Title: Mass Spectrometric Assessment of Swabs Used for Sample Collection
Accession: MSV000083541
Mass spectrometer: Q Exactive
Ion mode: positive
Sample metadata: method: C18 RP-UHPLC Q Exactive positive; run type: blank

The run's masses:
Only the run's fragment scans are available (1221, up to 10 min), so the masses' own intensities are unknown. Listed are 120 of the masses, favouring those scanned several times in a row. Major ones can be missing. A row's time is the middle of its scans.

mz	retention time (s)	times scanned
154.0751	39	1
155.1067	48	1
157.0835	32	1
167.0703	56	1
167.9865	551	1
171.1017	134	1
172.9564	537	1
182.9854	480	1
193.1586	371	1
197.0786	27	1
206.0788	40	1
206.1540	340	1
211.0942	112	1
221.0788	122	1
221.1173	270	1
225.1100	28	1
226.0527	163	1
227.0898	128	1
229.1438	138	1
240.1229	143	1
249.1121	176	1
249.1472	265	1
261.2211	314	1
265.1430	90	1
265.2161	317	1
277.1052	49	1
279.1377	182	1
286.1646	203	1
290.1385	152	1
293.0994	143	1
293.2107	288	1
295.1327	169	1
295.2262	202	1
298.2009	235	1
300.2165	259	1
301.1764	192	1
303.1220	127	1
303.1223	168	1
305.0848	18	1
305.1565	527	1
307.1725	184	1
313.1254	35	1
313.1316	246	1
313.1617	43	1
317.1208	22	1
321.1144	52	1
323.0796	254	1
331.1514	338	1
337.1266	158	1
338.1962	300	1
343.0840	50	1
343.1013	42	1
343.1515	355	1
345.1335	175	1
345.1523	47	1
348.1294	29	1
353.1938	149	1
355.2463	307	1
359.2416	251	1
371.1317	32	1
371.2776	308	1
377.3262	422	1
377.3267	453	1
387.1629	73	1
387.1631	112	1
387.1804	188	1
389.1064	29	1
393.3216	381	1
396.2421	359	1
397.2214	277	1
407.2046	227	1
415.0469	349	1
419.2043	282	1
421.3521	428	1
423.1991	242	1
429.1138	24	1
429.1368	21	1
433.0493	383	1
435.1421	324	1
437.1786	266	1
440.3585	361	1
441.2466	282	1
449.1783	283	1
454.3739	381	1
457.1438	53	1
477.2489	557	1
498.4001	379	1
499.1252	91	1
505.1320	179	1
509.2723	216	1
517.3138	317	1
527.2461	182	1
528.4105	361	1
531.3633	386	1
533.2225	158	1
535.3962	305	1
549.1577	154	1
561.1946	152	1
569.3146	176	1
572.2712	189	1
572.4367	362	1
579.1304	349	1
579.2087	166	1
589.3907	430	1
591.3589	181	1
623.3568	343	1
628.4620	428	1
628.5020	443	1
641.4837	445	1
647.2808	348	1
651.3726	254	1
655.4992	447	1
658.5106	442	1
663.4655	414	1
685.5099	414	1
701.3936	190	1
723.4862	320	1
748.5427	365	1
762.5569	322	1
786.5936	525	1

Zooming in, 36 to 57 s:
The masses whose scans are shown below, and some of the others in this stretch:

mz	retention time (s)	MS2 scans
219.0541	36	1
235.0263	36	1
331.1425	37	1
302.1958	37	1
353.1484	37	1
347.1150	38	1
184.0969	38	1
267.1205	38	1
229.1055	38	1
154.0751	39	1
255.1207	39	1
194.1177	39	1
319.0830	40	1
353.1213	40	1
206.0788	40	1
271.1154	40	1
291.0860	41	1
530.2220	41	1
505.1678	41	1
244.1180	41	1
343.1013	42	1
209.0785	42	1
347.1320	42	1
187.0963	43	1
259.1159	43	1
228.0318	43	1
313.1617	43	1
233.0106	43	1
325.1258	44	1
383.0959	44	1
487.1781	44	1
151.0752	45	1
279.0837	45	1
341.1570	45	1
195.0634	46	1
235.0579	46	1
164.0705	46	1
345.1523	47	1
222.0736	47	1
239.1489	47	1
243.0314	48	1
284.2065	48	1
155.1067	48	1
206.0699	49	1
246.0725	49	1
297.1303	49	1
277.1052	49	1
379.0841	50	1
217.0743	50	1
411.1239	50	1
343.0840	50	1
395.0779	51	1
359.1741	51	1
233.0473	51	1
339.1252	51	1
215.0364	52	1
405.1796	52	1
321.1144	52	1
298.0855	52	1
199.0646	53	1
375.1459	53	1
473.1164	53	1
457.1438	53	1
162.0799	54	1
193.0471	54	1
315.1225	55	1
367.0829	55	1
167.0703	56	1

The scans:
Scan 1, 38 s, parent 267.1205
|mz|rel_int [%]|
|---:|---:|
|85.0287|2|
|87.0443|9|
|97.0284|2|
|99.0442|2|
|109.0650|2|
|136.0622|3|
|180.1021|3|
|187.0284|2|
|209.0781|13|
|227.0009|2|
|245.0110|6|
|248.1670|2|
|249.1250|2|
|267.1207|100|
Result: Best ion formula, uncertain: C12H20NaO5+.
Fragment ions:
  267.1207 C12H20NaO5+ (precursor)
  209.0781 C9H14NaO4+ loss of C3H6O
  109.0650 C7H9O+
  99.0442 C5H7O2+
  97.0284 C5H5O2+
  87.0443 C4H7O2+
  85.0287 C4H5O2+

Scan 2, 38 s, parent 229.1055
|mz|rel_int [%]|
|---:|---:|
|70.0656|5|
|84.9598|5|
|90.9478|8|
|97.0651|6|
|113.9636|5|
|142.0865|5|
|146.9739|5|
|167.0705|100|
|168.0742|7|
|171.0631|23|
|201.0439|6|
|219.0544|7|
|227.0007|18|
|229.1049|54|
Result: Low-mass fragments fit 97.0651 C6H9O+, 70.0656 C4H8N+.

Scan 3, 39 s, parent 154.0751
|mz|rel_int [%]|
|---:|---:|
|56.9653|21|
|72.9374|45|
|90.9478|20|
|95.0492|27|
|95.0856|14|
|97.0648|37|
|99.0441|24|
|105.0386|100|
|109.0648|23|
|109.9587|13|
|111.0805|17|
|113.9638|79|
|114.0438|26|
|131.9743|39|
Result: Low-mass fragments fit 109.0648 C7H9O+, 99.0441 C5H7O2+, 97.0648 C6H9O+, 95.0492 C6H7O+.

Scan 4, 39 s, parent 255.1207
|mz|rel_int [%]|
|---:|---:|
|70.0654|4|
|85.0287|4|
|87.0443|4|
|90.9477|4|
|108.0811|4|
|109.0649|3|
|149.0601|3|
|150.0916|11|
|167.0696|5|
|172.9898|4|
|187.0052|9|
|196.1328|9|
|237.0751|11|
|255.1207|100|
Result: Low-mass fragments fit 150.0916 C9H12NO+, 108.0811 C7H10N+, 87.0443 C4H7O2+, 85.0287 C4H5O2+, 70.0654 C4H8N+. Possible markers: 70.0654 (proline immonium).

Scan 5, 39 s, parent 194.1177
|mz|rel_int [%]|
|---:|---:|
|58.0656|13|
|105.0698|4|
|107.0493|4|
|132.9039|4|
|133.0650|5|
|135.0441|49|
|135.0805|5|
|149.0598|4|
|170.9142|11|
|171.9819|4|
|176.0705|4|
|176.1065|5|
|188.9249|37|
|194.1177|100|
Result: Tentatively (4-carboxyphenyl)methyl-trimethylazanium, C[N+](C)(C)Cc1ccc(C(=O)O)cc1 or a related isomer (C11H16NO2, [M]+).
Possible structures for C11H16NO2 [M]+ (probability):
  (4-carboxyphenyl)methyl-trimethylazanium, C[N+](C)(C)Cc1ccc(C(=O)O)cc1: 0.48
  (3-carboxyphenyl)methyl-trimethylazanium, C[N+](C)(C)Cc1cccc(C(=O)O)c1: 0.03
  none of these: 0.49
Fragment ions:
  194.1177 C11H16NO2+ (precursor)
  176.1065 C11H14NO+ loss of H2O
  149.0598 C9H9O2+ loss of C2H7N
  135.0805 C9H11O+ loss of C2H5NO
  135.0441 C8H7O2+ loss of C3H9N
  133.0650 C9H9O+ loss of C2H7NO
  107.0493 C7H7O+ loss of C4H9NO
  105.0698 C8H9+ loss of C3H7NO2
  58.0656 C3H8N+

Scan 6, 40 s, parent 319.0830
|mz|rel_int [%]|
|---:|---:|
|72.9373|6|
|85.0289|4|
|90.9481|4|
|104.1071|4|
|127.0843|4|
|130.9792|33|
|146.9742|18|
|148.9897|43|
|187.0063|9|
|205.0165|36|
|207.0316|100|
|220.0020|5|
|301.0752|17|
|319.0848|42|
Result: Reads as iron adduct ion (FeC12H23O6+).

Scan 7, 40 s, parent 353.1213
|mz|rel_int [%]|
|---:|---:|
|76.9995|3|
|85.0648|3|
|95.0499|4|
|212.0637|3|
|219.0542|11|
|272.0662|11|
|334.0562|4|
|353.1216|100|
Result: Low-mass fragments fit 95.0499 C6H7O+, 85.0648 C5H9O+.

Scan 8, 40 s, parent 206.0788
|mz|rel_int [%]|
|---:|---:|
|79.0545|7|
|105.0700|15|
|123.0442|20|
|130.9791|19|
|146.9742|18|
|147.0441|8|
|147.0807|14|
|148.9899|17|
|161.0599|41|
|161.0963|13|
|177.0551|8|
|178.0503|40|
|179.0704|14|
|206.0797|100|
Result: Ion formula C9H13NNaO3+; adduct and structure open. Another ion of the same compound would help confirm this.

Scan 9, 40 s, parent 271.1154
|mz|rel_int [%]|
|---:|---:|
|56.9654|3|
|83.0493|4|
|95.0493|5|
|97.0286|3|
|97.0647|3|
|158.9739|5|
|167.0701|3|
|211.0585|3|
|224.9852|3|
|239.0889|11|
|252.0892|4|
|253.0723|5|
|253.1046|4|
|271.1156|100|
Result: Best ion formula, uncertain: C11H20NaO6+. Another ion of the same compound would help confirm this.
Fragment ions:
  271.1156 C11H20NaO6+ (precursor)
  253.1046 C11H18NaO5+ loss of H2O
  239.0889 C10H16NaO5+ loss of CH4O
  211.0585 C8H12NaO5+ loss of C3H8O
  167.0701 C9H11O3+
  97.0647 C6H9O+
  97.0286 C5H5O2+
  95.0493 C6H7O+
  83.0493 C5H7O+

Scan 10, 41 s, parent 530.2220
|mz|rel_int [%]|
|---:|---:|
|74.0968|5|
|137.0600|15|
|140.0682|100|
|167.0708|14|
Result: Best ion formula, uncertain: C24H36NO12+. Another ion of the same compound would help confirm this. Much of the strong signal is not assigned to this ion.

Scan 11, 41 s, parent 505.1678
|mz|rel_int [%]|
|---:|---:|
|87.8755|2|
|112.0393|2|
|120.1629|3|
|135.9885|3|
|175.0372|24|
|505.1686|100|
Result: Ion C23H30NaO11+, likely [M+Na]+ of C23H30O11; structure open. A better scan would help confirm this.
Fragment ions:
  505.1686 C23H30NaO11+ (precursor)
  175.0372 C8H8NaO3+

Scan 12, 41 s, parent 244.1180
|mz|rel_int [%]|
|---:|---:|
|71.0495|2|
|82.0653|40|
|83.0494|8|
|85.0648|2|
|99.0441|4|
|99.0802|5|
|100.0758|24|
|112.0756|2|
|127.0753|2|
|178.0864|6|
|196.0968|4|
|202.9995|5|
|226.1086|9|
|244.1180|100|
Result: Ion formula C11H18NO5+; adduct and structure open.
Fragment ions:
  244.1180 C11H18NO5+ (precursor)
  226.1086 C11H16NO4+ loss of H2O
  196.0968 C10H14NO3+ loss of CH4O2
  178.0864 C10H12NO2+
  127.0753 C7H11O2+
  112.0756 C6H10NO+
  100.0758 C5H10NO+
  99.0802 C6H11O+
  99.0441 C5H7O2+
  85.0648 C5H9O+
  83.0494 C5H7O+
  82.0653 C5H8N+
  71.0495 C4H7O+

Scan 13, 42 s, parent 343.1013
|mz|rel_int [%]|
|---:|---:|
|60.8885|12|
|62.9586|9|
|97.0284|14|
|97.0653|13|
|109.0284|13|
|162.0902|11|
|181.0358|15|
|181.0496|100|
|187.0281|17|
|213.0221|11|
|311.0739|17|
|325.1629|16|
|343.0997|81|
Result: Losses from the precursor: C6H10O5 to 181.0496. Low-mass fragments fit 109.0284 C6H5O2+, 97.0653 C6H9O+, 97.0284 C5H5O2+. Ranked ion formulas (unconfirmed): C9H20N4O8P+ 0.08.

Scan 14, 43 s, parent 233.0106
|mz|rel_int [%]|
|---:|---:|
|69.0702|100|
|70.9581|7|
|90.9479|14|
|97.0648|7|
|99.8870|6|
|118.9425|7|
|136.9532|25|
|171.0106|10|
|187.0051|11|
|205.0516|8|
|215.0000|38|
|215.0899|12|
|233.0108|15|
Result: Reads as iron adduct ion (FeC7H13O5+).

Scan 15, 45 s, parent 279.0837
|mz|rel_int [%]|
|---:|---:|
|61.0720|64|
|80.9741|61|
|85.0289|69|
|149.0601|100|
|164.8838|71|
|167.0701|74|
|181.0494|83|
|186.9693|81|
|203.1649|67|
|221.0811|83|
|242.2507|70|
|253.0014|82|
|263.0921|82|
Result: Best ion formula, uncertain: C12H16NaO6+. Another ion of the same compound would help confirm this. Much of the strong signal is not assigned to this ion.

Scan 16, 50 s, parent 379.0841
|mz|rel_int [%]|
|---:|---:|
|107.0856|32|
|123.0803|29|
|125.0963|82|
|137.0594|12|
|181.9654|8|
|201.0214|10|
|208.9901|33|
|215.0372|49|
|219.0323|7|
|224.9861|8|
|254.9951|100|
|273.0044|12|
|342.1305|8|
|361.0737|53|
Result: Losses from the precursor: H2O to 361.0737. Ranked ion formulas (unconfirmed): C18H19O7S+ 0.71. If right, neutral C18H18O7S, [M+H]+. Under C18H19O7S+: fragments: 361.0737 C18H17O6S+, 254.9951 C10H7O6S+, 224.9861 C9H5O5S+, 219.0323 C8H11O5S+, 215.0372 C9H11O4S+, 208.9901 C9H5O4S+, 201.0214 C8H9O4S+, 137.0594 C8H9O2+, 125.0963 C8H13O+, 123.0803 C8H11O+, 107.0856 C8H11+.

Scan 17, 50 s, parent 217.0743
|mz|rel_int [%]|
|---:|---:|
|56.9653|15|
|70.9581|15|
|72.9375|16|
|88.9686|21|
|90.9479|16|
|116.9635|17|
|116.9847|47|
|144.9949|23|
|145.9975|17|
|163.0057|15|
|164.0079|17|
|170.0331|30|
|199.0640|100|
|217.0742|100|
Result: Reads as calcium adduct ion (CaC9H16NONa+).

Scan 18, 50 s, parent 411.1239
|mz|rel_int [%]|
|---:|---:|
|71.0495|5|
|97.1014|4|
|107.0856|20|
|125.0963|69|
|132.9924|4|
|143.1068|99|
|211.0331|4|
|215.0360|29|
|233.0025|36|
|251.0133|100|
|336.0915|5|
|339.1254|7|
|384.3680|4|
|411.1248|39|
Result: Ion C17H24NaO10+, likely [M+Na]+ of C17H24O10; structure open. A better scan would help confirm this.
Possible structures for C17H24O10 [M+Na]+ (probability):
  COc1cc(OC)c(CCC(=O)O)c(OC2OC(CO)C(O)C(O)C2O)c1: 0.04
  Verbenalin, COC(=O)C1=COC(OC2OC(CO)C(O)C(O)C2O)C2C(C)CC(=O)C12: 0.03
  Geniposide, COC(=O)C1=COC(OC2OC(CO)C(O)C(O)C2O)C2C(CO)=CCC12: 0.03
  none of these: 0.90
Fragment ions:
  411.1248 C17H24NaO10+ (precursor)
  143.1068 C8H15O2+
  125.0963 C8H13O+
  107.0856 C8H11+
  97.1014 C7H13+
  71.0495 C4H7O+

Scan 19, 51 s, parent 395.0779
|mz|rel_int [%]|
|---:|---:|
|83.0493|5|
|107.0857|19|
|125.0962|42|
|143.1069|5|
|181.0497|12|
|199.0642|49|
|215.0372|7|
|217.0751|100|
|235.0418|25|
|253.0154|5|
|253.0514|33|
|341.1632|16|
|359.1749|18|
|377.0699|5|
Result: Low-mass fragments fit 143.1069 C8H15O2+, 125.0962 C8H13O+, 107.0857 C8H11+. Ranked ion formulas (unconfirmed): C16H22NaO6P2+ 0.11; C12H20N4O7PS+ 0.08.

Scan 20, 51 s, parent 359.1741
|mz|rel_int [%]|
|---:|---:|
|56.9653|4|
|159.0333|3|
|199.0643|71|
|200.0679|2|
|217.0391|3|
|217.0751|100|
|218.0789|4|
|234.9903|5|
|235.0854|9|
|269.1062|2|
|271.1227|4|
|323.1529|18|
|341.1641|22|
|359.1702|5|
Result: Losses from the precursor: H2O to 341.1641, 2 H2O to 323.1529. Ranked ion formulas (unconfirmed): C14H33O6P2+ 0.64; C15H27N4O4S+ 0.23. If right, neutral C14H32O6P2, [M+H]+. Under C14H33O6P2+: fragments: 341.1641 C14H31O5P2+, 323.1529 C14H29O4P2+, 235.0854 C6H21O5P2+, 217.0751 C6H19O4P2+, 199.0643 C6H17O3P2+.

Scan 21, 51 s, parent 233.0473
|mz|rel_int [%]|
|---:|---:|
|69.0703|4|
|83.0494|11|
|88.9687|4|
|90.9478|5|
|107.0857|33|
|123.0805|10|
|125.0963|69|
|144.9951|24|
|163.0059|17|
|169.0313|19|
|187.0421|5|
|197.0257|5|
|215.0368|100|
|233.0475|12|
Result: Reads as iron adduct ion (FeC8H17O4+).

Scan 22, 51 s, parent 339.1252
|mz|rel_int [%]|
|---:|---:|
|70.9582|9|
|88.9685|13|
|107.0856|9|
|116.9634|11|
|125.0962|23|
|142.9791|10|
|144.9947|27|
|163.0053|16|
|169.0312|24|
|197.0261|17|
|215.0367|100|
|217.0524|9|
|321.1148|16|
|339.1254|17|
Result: Reads as iron adduct ion (FeC16H27O4+).

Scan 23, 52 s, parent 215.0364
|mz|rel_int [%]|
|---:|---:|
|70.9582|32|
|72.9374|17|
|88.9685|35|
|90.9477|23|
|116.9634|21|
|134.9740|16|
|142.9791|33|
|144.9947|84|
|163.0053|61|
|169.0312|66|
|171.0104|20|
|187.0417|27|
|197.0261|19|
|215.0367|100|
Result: Reads as iron adduct ion (FeC8H15O3+).

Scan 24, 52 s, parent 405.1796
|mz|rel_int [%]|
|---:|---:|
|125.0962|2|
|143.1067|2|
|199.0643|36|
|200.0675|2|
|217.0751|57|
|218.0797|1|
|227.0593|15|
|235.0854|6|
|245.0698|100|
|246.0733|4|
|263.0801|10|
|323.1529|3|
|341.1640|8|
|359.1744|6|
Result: Ranked ion formulas (unconfirmed): C16H29N4O6S+ 0.32.

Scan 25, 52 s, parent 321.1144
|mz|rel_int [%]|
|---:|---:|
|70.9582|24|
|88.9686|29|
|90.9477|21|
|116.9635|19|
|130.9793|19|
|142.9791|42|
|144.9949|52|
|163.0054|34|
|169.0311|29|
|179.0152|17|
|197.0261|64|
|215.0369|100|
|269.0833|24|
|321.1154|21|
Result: Reads as iron adduct ion (FeC16H25O3+).

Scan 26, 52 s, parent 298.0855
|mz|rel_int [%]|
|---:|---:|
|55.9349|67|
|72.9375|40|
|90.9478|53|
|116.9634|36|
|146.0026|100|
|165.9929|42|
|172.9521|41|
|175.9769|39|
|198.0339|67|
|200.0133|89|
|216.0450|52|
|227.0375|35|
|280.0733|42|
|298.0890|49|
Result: Reads as iron adduct ion (FeC12H19N4Na+).

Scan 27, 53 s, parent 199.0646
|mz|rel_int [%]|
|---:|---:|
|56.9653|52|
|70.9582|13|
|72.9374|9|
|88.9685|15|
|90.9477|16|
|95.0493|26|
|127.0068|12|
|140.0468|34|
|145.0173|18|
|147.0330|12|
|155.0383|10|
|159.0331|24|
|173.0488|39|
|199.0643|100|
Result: Low-mass fragments fit 95.0493 C6H7O+.

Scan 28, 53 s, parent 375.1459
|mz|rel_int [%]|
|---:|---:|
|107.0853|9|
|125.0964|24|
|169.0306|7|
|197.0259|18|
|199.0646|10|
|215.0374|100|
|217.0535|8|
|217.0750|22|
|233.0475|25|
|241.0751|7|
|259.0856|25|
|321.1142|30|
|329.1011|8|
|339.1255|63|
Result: Losses from the precursor: 2 H2O to 339.1255, 3 H2O to 321.1142. Low-mass fragments fit 125.0964 C8H13O+, 107.0853 C8H11+.

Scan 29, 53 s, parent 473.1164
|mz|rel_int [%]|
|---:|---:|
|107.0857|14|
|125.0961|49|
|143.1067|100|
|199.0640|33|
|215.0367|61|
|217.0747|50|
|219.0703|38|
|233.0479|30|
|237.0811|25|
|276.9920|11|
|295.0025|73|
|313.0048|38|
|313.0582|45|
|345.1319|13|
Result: Low-mass fragments fit 143.1067 C8H15O2+, 125.0961 C8H13O+, 107.0857 C8H11+.

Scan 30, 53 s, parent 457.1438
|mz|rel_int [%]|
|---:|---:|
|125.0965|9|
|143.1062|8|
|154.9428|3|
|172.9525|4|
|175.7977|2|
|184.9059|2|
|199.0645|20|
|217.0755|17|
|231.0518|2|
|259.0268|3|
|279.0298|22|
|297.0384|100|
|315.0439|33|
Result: Low-mass fragments fit 125.0965 C8H13O+. Ranked ion formulas (unconfirmed): C23H25N2O6S+ 0.11.

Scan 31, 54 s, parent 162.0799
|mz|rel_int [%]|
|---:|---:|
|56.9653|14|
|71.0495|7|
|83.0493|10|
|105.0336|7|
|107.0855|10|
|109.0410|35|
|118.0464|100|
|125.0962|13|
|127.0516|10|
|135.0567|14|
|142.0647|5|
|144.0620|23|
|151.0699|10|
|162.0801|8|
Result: No confident match or formula.

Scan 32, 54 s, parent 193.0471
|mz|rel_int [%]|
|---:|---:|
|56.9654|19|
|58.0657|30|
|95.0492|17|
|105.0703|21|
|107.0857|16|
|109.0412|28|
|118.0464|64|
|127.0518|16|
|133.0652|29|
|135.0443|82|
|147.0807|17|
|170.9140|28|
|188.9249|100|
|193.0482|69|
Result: Best ion formula, uncertain: C8H10NaO4+. Much of the strong signal is not assigned to this ion.

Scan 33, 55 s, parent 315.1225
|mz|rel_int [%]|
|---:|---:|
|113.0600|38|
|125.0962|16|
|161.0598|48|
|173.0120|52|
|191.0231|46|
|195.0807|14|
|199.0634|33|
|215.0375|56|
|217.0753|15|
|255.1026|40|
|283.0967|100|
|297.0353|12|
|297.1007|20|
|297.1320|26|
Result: Best ion formula, uncertain: C18H19O5+.

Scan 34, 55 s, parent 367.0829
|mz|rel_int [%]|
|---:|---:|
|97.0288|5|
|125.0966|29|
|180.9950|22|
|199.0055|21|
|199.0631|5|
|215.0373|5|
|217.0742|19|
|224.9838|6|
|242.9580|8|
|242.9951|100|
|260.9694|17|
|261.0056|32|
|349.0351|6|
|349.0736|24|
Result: Losses from the precursor: H2O to 349.0736. Low-mass fragments fit 125.0966 C8H13O+.

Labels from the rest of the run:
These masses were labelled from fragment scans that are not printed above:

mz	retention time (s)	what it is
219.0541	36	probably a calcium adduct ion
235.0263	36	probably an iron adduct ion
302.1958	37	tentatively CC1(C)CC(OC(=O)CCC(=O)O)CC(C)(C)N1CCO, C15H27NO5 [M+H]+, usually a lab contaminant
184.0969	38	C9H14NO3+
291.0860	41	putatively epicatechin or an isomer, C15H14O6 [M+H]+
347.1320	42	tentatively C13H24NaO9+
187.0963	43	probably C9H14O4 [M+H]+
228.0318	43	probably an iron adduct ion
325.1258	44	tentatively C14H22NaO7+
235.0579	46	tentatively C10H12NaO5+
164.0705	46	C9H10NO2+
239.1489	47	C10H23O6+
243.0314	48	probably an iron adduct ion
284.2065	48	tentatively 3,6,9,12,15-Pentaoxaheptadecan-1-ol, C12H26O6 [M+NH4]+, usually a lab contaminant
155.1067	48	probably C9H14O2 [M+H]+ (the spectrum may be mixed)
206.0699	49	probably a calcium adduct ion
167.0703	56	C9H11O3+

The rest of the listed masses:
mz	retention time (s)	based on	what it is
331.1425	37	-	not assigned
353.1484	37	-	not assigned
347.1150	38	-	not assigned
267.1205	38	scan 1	tentatively C12H20NaO5+
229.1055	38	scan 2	not assigned
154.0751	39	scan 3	not assigned
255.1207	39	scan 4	not assigned
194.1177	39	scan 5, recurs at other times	tentatively (4-carboxyphenyl)methyl-trimethylazanium or an isomer, C11H16NO2 [M]+, usually a lab contaminant (perhaps background, or a peak's tail)
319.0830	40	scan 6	probably an iron adduct ion
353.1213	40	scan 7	not assigned
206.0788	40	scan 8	probably C9H13NNaO3+
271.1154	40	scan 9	tentatively C11H20NaO6+
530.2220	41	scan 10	tentatively C24H36NO12+ (the spectrum may be mixed)
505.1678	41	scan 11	probably C23H30O11 [M+Na]+
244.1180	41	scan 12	C11H18NO5+
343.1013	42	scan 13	not assigned
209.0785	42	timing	probably [M+Na]+ of the molecule that gives 187.0963 (C9H14O4)
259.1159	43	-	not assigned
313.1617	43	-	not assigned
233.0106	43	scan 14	probably an iron adduct ion
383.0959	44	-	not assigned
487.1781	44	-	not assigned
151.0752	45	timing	probably [M+H-2H2O]+ of the molecule that gives 187.0963 (C9H14O4)
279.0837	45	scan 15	tentatively C12H16NaO6+ (the spectrum may be mixed)
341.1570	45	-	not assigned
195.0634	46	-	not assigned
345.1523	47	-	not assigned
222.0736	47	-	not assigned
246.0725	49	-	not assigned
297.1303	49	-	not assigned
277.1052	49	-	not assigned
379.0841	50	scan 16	not assigned
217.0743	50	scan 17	probably a calcium adduct ion
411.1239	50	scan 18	probably C17H24O10 [M+Na]+
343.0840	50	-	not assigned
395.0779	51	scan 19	not assigned
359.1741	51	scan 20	not assigned
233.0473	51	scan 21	probably an iron adduct ion
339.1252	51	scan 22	probably an iron adduct ion
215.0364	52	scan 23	probably an iron adduct ion
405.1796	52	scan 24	not assigned
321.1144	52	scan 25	probably an iron adduct ion
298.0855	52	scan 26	probably an iron adduct ion
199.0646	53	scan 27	not assigned
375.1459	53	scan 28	not assigned
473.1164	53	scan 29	not assigned
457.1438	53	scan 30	not assigned
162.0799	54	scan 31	not assigned
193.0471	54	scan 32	tentatively C8H10NaO4+ (the spectrum may be mixed)
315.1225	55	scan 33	tentatively C18H19O5+
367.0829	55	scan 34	not assigned

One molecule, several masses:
- At 43 s, 3 masses probably come from one molecule, C9H14O4: 187.0963 [M+H]+, 209.0785 [M+Na]+ and 151.0752 [M+H-2H2O]+.